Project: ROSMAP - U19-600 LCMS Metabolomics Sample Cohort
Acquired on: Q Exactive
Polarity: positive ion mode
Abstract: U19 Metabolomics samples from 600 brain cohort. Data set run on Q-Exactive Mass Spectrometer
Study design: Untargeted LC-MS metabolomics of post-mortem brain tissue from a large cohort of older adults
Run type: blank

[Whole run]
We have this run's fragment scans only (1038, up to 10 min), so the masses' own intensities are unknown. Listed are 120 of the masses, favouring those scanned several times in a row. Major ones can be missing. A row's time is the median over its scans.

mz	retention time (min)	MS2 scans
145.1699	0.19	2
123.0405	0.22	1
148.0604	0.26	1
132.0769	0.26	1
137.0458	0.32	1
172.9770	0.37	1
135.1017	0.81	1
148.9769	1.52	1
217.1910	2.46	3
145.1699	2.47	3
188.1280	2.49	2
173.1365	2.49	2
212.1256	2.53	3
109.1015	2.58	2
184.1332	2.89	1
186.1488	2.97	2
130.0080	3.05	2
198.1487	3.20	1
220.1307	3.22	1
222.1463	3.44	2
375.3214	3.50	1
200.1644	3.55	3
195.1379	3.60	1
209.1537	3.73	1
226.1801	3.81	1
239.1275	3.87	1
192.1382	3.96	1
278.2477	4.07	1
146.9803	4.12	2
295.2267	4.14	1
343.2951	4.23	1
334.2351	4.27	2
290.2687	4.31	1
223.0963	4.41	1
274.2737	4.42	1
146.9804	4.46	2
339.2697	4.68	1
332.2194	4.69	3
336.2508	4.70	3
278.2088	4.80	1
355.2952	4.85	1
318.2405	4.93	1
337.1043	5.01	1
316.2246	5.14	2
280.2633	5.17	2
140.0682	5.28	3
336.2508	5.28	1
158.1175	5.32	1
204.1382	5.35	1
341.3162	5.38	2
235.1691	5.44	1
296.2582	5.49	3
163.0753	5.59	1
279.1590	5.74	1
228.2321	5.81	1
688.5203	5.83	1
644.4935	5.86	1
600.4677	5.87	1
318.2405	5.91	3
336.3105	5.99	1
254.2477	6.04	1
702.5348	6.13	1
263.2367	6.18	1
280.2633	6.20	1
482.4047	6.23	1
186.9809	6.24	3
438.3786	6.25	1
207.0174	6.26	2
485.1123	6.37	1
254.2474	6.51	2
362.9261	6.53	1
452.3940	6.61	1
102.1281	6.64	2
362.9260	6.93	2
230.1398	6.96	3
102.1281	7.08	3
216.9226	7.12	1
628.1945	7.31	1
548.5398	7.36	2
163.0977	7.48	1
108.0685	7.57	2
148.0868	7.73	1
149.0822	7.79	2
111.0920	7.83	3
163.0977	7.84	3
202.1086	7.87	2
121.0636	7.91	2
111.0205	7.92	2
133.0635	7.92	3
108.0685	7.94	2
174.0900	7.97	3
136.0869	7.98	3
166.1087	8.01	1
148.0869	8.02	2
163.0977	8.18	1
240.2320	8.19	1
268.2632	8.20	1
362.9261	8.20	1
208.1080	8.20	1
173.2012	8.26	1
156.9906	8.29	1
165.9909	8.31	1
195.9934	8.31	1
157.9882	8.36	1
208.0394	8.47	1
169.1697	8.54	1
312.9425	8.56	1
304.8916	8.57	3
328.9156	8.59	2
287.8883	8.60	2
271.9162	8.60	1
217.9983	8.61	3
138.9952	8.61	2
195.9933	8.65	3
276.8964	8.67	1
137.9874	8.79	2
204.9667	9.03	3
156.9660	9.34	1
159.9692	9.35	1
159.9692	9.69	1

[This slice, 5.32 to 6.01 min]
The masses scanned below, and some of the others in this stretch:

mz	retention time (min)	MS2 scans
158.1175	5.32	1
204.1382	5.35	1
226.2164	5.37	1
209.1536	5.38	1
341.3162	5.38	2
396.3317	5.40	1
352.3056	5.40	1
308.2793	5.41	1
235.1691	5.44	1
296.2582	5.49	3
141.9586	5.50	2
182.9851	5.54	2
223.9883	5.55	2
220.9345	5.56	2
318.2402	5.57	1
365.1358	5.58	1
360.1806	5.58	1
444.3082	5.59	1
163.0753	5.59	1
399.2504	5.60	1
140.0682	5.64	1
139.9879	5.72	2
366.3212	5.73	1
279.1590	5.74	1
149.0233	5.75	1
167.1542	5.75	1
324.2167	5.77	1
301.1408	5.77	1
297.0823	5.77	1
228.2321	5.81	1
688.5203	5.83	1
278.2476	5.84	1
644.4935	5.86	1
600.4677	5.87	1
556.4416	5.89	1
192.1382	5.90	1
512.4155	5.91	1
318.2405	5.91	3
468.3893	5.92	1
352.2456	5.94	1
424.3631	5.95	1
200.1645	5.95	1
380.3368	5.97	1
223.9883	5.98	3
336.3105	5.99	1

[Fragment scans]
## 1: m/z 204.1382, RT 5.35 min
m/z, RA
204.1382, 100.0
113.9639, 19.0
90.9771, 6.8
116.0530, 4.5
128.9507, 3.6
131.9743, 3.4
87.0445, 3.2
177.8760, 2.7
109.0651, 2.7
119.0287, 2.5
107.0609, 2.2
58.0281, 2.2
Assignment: Reads as inorganic or metal-containing ion.

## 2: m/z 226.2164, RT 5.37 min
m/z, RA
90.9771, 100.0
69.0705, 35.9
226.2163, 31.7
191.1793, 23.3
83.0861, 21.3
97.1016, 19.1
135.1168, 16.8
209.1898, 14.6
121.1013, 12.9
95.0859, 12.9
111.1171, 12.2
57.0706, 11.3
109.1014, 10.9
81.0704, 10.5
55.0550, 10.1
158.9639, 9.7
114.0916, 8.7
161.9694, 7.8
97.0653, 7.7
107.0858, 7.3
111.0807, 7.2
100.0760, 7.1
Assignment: Ion formula C14H28NO+; adduct and structure open.
Annotated peaks: 55.0550 C4H7+ (C10H21NO lost) | 57.0706 C4H9+ (C10H19NO lost) | 69.0705 C5H9+ (C9H19NO lost) | 81.0704 C6H9+ (C8H19NO lost) | 83.0861 C6H11+ (C8H17NO lost) | 95.0859 C7H11+ (C7H17NO lost) | 97.0653 C6H9O+ (C8H19N lost) | 97.1016 C7H13+ (C7H15NO lost) | 100.0760 C5H10NO+ (C9H18 lost) | 107.0858 C8H11+ | 109.1014 C8H13+ (C6H15NO lost) | 111.0807 C7H11O+ (C7H17N lost) | 111.1171 C8H15+ (C6H13NO lost) | 114.0916 C6H12NO+ (C8H16 lost) | 121.1013 C9H13+ | 191.1793 C14H23+ (H2O + NH3 lost) | 209.1898 C14H25O+ (NH3 lost) | 226.2163 precursor

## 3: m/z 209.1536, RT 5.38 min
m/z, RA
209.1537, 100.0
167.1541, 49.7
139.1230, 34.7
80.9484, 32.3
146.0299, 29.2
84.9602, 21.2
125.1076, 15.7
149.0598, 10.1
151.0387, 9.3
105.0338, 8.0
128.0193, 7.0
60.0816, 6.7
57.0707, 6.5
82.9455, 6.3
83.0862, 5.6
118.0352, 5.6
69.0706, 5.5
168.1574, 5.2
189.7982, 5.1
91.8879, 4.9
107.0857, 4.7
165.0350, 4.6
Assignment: Ion formula probably C13H21O2+. A better scan would help confirm this. Much of the strong signal is not assigned to this ion.

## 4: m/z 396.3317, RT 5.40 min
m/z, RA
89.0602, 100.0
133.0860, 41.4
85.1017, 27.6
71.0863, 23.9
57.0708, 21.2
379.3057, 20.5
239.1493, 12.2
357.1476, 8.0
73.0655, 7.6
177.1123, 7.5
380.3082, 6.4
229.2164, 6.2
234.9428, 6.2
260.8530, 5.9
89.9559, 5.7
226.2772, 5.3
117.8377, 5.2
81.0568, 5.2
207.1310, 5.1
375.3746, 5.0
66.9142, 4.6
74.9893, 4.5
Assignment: [M+NH4]+ of C20H42O6; a weak lead is 2-[2-[2-[2-(2-decoxyethoxy)ethoxy]ethoxy]ethoxy]ethanol, CCCCCCCCCCOCCOCCOCCOCCOCCO or something close to it. Likely class: Organooxygen compounds.
Annotated peaks: 57.0708 C4H9+ | 71.0863 C5H11+ | 73.0655 C4H9O+ | 85.1017 C6H13+ | 89.0602 C4H9O2+ | 133.0860 C6H13O3+ | 177.1123 C8H17O4+ | 239.1493 C10H23O6+ (C10H23N lost) | 379.3057 C20H43O6+ (NH3 lost)

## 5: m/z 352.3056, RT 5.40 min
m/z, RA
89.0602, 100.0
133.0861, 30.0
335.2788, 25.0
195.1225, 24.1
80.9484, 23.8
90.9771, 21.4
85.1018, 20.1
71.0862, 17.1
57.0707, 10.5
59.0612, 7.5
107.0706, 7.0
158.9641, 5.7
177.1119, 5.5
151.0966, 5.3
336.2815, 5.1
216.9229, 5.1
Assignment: [M+NH4]+ of C18H38O5; a weak lead is 2-[2-[2-(2-decoxyethoxy)ethoxy]ethoxy]ethanol, CCCCCCCCCCOCCOCCOCCOCCO or something close to it.
Annotated peaks: 57.0707 C4H9+ | 71.0862 C5H11+ | 85.1018 C6H13+ | 107.0706 C4H11O3+ | 151.0966 C6H15O4+ | 195.1225 C8H19O5+ (C10H23N lost)

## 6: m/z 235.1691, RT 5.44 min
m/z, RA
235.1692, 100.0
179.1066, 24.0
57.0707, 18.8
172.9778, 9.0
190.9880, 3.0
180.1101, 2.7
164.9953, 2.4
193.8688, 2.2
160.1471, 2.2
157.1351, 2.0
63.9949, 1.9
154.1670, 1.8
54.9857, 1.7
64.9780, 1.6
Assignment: [M+H]+ of C15H22O2, probably 3,5-Ditert-butyl-4-hydroxybenzaldehyde, CC(C)(C)c1cc(C=O)cc(C(C)(C)C)c1O.
Chance of each structure for C15H22O2 [M+H]+: 3,5-Ditert-butyl-4-hydroxybenzaldehyde, CC(C)(C)c1cc(C=O)cc(C(C)(C)C)c1O: 81% | 3,5-Di-tert-butylsalicylaldehyde, CC(C)(C)c1cc(C=O)c(O)c(C(C)(C)C)c1: 8% | none of these: 11%
Annotated peaks: 57.0707 C4H9+ (piece *C(C)(C)C) | 179.1066 C11H15O2+ (piece *c1cc(C=O)cc(C(C)(C)C)c1O) | 235.1692 precursor

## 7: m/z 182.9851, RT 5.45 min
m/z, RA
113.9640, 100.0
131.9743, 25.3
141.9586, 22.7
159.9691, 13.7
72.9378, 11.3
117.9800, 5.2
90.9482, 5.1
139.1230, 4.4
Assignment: Reads as inorganic or metal-containing ion.

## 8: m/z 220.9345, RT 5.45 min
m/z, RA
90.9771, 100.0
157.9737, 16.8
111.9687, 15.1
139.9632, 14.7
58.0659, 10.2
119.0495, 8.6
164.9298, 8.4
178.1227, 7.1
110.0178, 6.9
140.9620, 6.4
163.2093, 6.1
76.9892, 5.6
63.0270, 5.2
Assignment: Reads as inorganic or metal-containing ion.

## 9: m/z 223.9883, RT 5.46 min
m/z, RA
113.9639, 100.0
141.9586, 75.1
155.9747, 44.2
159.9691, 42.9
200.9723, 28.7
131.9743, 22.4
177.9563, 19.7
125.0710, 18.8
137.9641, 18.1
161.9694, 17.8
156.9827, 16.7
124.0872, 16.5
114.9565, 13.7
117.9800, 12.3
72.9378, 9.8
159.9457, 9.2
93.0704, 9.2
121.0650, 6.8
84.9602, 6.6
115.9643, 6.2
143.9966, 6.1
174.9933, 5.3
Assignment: Reads as inorganic or metal-containing ion.

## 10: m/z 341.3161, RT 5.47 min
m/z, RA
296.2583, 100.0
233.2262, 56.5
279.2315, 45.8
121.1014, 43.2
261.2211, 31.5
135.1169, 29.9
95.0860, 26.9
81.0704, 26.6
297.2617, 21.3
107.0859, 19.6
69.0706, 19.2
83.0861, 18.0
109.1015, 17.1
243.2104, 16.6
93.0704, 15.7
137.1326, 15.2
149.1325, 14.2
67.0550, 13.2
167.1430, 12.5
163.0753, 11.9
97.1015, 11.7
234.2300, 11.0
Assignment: Ion formula probably C20H41N2O2+. A better scan would help confirm this.
Chance of each structure for C20H40N2O2 [M+H]+: CC(C)CCC(CC(=O)NCCCN(C)C)C1CCOC(C)(C)C1: 20% | none of these: 80%
Annotated peaks: 67.0550 C5H7+ | 69.0706 C5H9+ | 81.0704 C6H9+ | 83.0861 C6H11+ | 93.0704 C7H9+ | 95.0860 C7H11+ | 97.1015 C7H13+ | 107.0859 C8H11+ | 109.1015 C8H13+ | 121.1014 C9H13+ | 135.1169 C10H15+ | 137.1326 C10H17+ | 149.1325 C11H17+ | 167.1430 C11H19O+ (C9H22N2O lost) | 233.2262 C17H29+ | 296.2583 C18H34NO2+ (C2H7N lost)

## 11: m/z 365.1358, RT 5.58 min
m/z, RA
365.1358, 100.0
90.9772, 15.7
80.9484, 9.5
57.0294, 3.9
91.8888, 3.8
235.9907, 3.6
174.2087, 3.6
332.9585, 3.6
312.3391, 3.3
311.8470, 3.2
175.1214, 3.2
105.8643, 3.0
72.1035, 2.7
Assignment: Ion formula C20H22NaO5+; adduct and structure open. This ion alone may not settle the call.

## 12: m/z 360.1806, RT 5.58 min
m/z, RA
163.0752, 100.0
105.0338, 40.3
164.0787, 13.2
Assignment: Tentatively Di(propylene glycol) dibenzoate, CC(COCC(C)OC(=O)c1ccccc1)OC(=O)c1ccccc1 (C20H22O5, [M+NH4]+). Likely class: Benzene and substituted derivatives.
Chance of each structure for C20H22O5 [M+NH4]+: Di(propylene glycol) dibenzoate, CC(COCC(C)OC(=O)c1ccccc1)OC(=O)c1ccccc1: 63% | 2-(2-benzoyloxypropoxy)propyl benzoate, CC(COC(=O)c1ccccc1)OCC(C)OC(=O)c1ccccc1: 14% | 2-(1-benzoyloxypropan-2-yloxy)propyl benzoate, CC(COC(=O)c1ccccc1)OC(C)COC(=O)c1ccccc1: 6% | 3-(3-benzoyloxypropoxy)propyl benzoate, O=C(OCCCOCCCOC(=O)c1ccccc1)c1ccccc1: 4% | none of these: 13%
Annotated peaks: 105.0338 C7H5O+ | 163.0752 C10H11O2+ (C10H15NO3 lost)

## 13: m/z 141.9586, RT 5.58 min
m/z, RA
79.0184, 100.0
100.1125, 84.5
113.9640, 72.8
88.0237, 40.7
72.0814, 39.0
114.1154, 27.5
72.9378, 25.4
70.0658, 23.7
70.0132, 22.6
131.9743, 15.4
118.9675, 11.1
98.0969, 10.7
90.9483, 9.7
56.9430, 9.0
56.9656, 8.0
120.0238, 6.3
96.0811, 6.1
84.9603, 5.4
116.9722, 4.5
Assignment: Reads as iron adduct ion (FeC3H4NO2+). A better scan would help confirm this.

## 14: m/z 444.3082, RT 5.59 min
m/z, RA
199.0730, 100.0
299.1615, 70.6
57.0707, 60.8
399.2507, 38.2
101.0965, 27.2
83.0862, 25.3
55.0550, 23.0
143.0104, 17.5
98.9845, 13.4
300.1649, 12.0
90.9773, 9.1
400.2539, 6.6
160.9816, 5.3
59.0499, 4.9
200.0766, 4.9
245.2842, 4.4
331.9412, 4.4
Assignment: Likely formula C20H43O7P ([M+NH4]+, ion C20H47NO7P+). Likely class: Organic phosphoric acids and derivatives.
Annotated peaks: 55.0550 C4H7+ | 57.0707 C4H9+ | 59.0499 C3H7O+ | 83.0862 C6H11+ | 98.9845 H4O4P+ | 101.0965 C6H13O+ | 143.0104 C2H8O5P+ | 199.0730 C6H16O5P+ | 299.1615 C12H28O6P+ (C8H19NO lost) | 399.2507 C18H40O7P+ (C2H7N lost)

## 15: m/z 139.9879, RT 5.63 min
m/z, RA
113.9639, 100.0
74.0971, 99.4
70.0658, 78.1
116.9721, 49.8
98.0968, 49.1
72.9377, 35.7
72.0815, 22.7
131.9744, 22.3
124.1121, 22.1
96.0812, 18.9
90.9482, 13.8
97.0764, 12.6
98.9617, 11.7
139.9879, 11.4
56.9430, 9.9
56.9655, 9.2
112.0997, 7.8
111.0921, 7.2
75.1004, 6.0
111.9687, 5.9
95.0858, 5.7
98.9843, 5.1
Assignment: Reads as inorganic or metal-containing ion. A better scan would help confirm this.

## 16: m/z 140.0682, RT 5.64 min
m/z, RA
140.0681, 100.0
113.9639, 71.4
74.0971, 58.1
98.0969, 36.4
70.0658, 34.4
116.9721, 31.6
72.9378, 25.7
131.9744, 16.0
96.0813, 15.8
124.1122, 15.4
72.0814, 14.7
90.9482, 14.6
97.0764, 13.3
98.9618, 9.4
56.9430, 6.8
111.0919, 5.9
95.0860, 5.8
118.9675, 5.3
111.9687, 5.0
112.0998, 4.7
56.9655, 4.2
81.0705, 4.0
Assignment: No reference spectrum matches. Formula: undetermined.

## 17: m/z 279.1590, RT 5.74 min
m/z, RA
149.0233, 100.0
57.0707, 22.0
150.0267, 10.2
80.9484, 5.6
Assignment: [M+H]+ of C16H22O4; a weak lead is Dibutyl phthalate, CCCCOC(=O)c1ccccc1C(=O)OCCCC or something close to it.
Annotated peaks: 57.0707 C4H9+ | 149.0233 C8H5O3+ (C8H18O lost)

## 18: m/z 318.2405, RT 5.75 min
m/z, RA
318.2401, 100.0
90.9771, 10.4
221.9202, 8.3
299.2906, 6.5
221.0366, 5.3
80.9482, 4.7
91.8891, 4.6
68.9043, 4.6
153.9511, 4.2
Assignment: Ion formula C18H33NNaO2+; adduct and structure open. This ion alone may not settle the call.

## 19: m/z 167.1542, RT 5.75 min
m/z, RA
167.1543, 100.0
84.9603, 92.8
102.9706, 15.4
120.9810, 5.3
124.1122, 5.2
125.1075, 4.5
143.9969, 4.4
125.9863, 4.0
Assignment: Ion formula probably C10H19N2+. The call may need more than this one scan. Much of the strong signal is not assigned to this ion.

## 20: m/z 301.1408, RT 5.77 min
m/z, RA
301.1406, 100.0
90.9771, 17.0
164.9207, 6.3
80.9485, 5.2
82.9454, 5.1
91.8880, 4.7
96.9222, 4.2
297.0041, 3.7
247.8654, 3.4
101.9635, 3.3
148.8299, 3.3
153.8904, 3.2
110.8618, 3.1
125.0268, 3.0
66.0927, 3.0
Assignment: Comes out with scan 17, and the two masses fit one molecule, C16H22O4, as [M+H]+ there and [M+Na]+ here. The ion is then C16H22NaO4+.

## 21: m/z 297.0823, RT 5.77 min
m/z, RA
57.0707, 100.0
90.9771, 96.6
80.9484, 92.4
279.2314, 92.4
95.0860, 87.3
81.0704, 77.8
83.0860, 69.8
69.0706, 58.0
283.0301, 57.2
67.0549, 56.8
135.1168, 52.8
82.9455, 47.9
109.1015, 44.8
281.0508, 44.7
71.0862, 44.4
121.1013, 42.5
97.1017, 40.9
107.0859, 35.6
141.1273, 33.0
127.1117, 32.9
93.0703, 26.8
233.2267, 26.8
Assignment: Reads as metal adduct ion. A better scan would help confirm this.

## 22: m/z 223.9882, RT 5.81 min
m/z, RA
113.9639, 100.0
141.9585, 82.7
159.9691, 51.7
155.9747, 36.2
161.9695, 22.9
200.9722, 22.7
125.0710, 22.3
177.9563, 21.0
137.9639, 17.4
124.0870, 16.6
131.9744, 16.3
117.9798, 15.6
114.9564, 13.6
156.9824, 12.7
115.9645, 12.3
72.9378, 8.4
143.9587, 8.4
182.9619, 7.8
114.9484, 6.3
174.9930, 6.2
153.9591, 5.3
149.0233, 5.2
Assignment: Reads as inorganic or metal-containing ion.

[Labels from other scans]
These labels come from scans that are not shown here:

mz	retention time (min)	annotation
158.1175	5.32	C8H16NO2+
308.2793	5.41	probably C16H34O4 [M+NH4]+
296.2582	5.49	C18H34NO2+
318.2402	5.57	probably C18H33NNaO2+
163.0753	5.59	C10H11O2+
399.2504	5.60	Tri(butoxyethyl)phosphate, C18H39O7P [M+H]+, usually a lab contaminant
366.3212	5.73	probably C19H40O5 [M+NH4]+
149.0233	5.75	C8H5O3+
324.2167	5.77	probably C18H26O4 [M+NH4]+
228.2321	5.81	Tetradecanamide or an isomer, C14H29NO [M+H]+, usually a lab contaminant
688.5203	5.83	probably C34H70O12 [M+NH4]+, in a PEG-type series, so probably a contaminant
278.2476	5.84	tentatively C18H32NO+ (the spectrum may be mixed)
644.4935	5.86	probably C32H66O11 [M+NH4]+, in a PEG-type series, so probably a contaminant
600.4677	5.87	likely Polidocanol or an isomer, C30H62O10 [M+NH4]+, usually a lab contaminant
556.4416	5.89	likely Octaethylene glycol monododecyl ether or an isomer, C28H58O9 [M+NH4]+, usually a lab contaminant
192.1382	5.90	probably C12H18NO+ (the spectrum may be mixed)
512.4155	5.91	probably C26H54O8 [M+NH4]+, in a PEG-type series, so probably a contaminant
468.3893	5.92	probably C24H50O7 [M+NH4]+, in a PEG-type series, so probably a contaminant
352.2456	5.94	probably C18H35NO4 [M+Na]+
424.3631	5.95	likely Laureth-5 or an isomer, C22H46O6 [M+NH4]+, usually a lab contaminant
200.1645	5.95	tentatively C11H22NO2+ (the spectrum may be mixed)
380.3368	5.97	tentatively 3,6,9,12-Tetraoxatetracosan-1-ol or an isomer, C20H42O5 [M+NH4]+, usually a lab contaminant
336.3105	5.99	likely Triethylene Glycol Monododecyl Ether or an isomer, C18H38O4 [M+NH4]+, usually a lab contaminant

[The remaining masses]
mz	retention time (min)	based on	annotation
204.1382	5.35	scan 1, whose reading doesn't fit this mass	unlabelled
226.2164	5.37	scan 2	C14H28NO+
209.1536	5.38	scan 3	tentatively C13H21O2+ (the spectrum may be mixed)
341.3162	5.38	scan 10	tentatively C20H41N2O2+
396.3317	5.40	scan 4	tentatively 2-[2-[2-[2-(2-decoxyethoxy)ethoxy]ethoxy]ethoxy]ethanol or an isomer, C20H42O6 [M+NH4]+, usually a lab contaminant
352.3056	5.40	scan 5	tentatively 2-[2-[2-(2-decoxyethoxy)ethoxy]ethoxy]ethanol or an isomer, C18H38O5 [M+NH4]+, usually a lab contaminant
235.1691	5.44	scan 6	likely 3,5-Ditert-butyl-4-hydroxybenzaldehyde, C15H22O2 [M+H]+, usually a lab contaminant
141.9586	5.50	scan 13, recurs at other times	probably an iron adduct ion (perhaps background, or a peak's tail)
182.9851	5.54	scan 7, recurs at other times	probably an inorganic or metal-containing ion (perhaps background, or a peak's tail)
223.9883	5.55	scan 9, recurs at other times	probably an inorganic or metal-containing ion (perhaps background, or a peak's tail)
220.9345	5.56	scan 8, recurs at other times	probably an inorganic or metal-containing ion (perhaps background, or a peak's tail)
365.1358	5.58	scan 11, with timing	probably [M+Na]+ of the molecule that gives 360.1806 (tentatively Di(propylene glycol) dibenzoate), usually a lab contaminant
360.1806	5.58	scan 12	tentatively Di(propylene glycol) dibenzoate, C20H22O5 [M+NH4]+, usually a lab contaminant
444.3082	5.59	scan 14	probably C20H43O7P [M+NH4]+
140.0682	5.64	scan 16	unlabelled
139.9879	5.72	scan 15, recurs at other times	probably an inorganic or metal-containing ion (perhaps background, or a peak's tail)
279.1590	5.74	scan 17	tentatively Dibutyl phthalate or an isomer, C16H22O4 [M+H]+, usually a lab contaminant
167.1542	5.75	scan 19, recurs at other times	tentatively C10H19N2+ (the spectrum may be mixed) (perhaps background, or a peak's tail)
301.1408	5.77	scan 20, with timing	probably [M+Na]+ of the molecule that gives 279.1590 (tentatively Dibutyl phthalate or an isomer), usually a lab contaminant
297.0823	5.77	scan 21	probably a metal adduct ion
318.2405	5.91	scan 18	probably C18H33NNaO2+
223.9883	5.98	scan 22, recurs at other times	probably an inorganic or metal-containing ion (perhaps background, or a peak's tail)

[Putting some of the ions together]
- At 5.58 min, 2 masses probably come from one molecule, tentatively Di(propylene glycol) dibenzoate (C20H22O5), usually a lab contaminant: 360.1806 [M+NH4]+ and 365.1358 [M+Na]+.
- At 5.74 min, 2 masses probably come from one molecule, tentatively Dibutyl phthalate or an isomer (C16H22O4), usually a lab contaminant: 279.1590 [M+H]+ and 301.1408 [M+Na]+.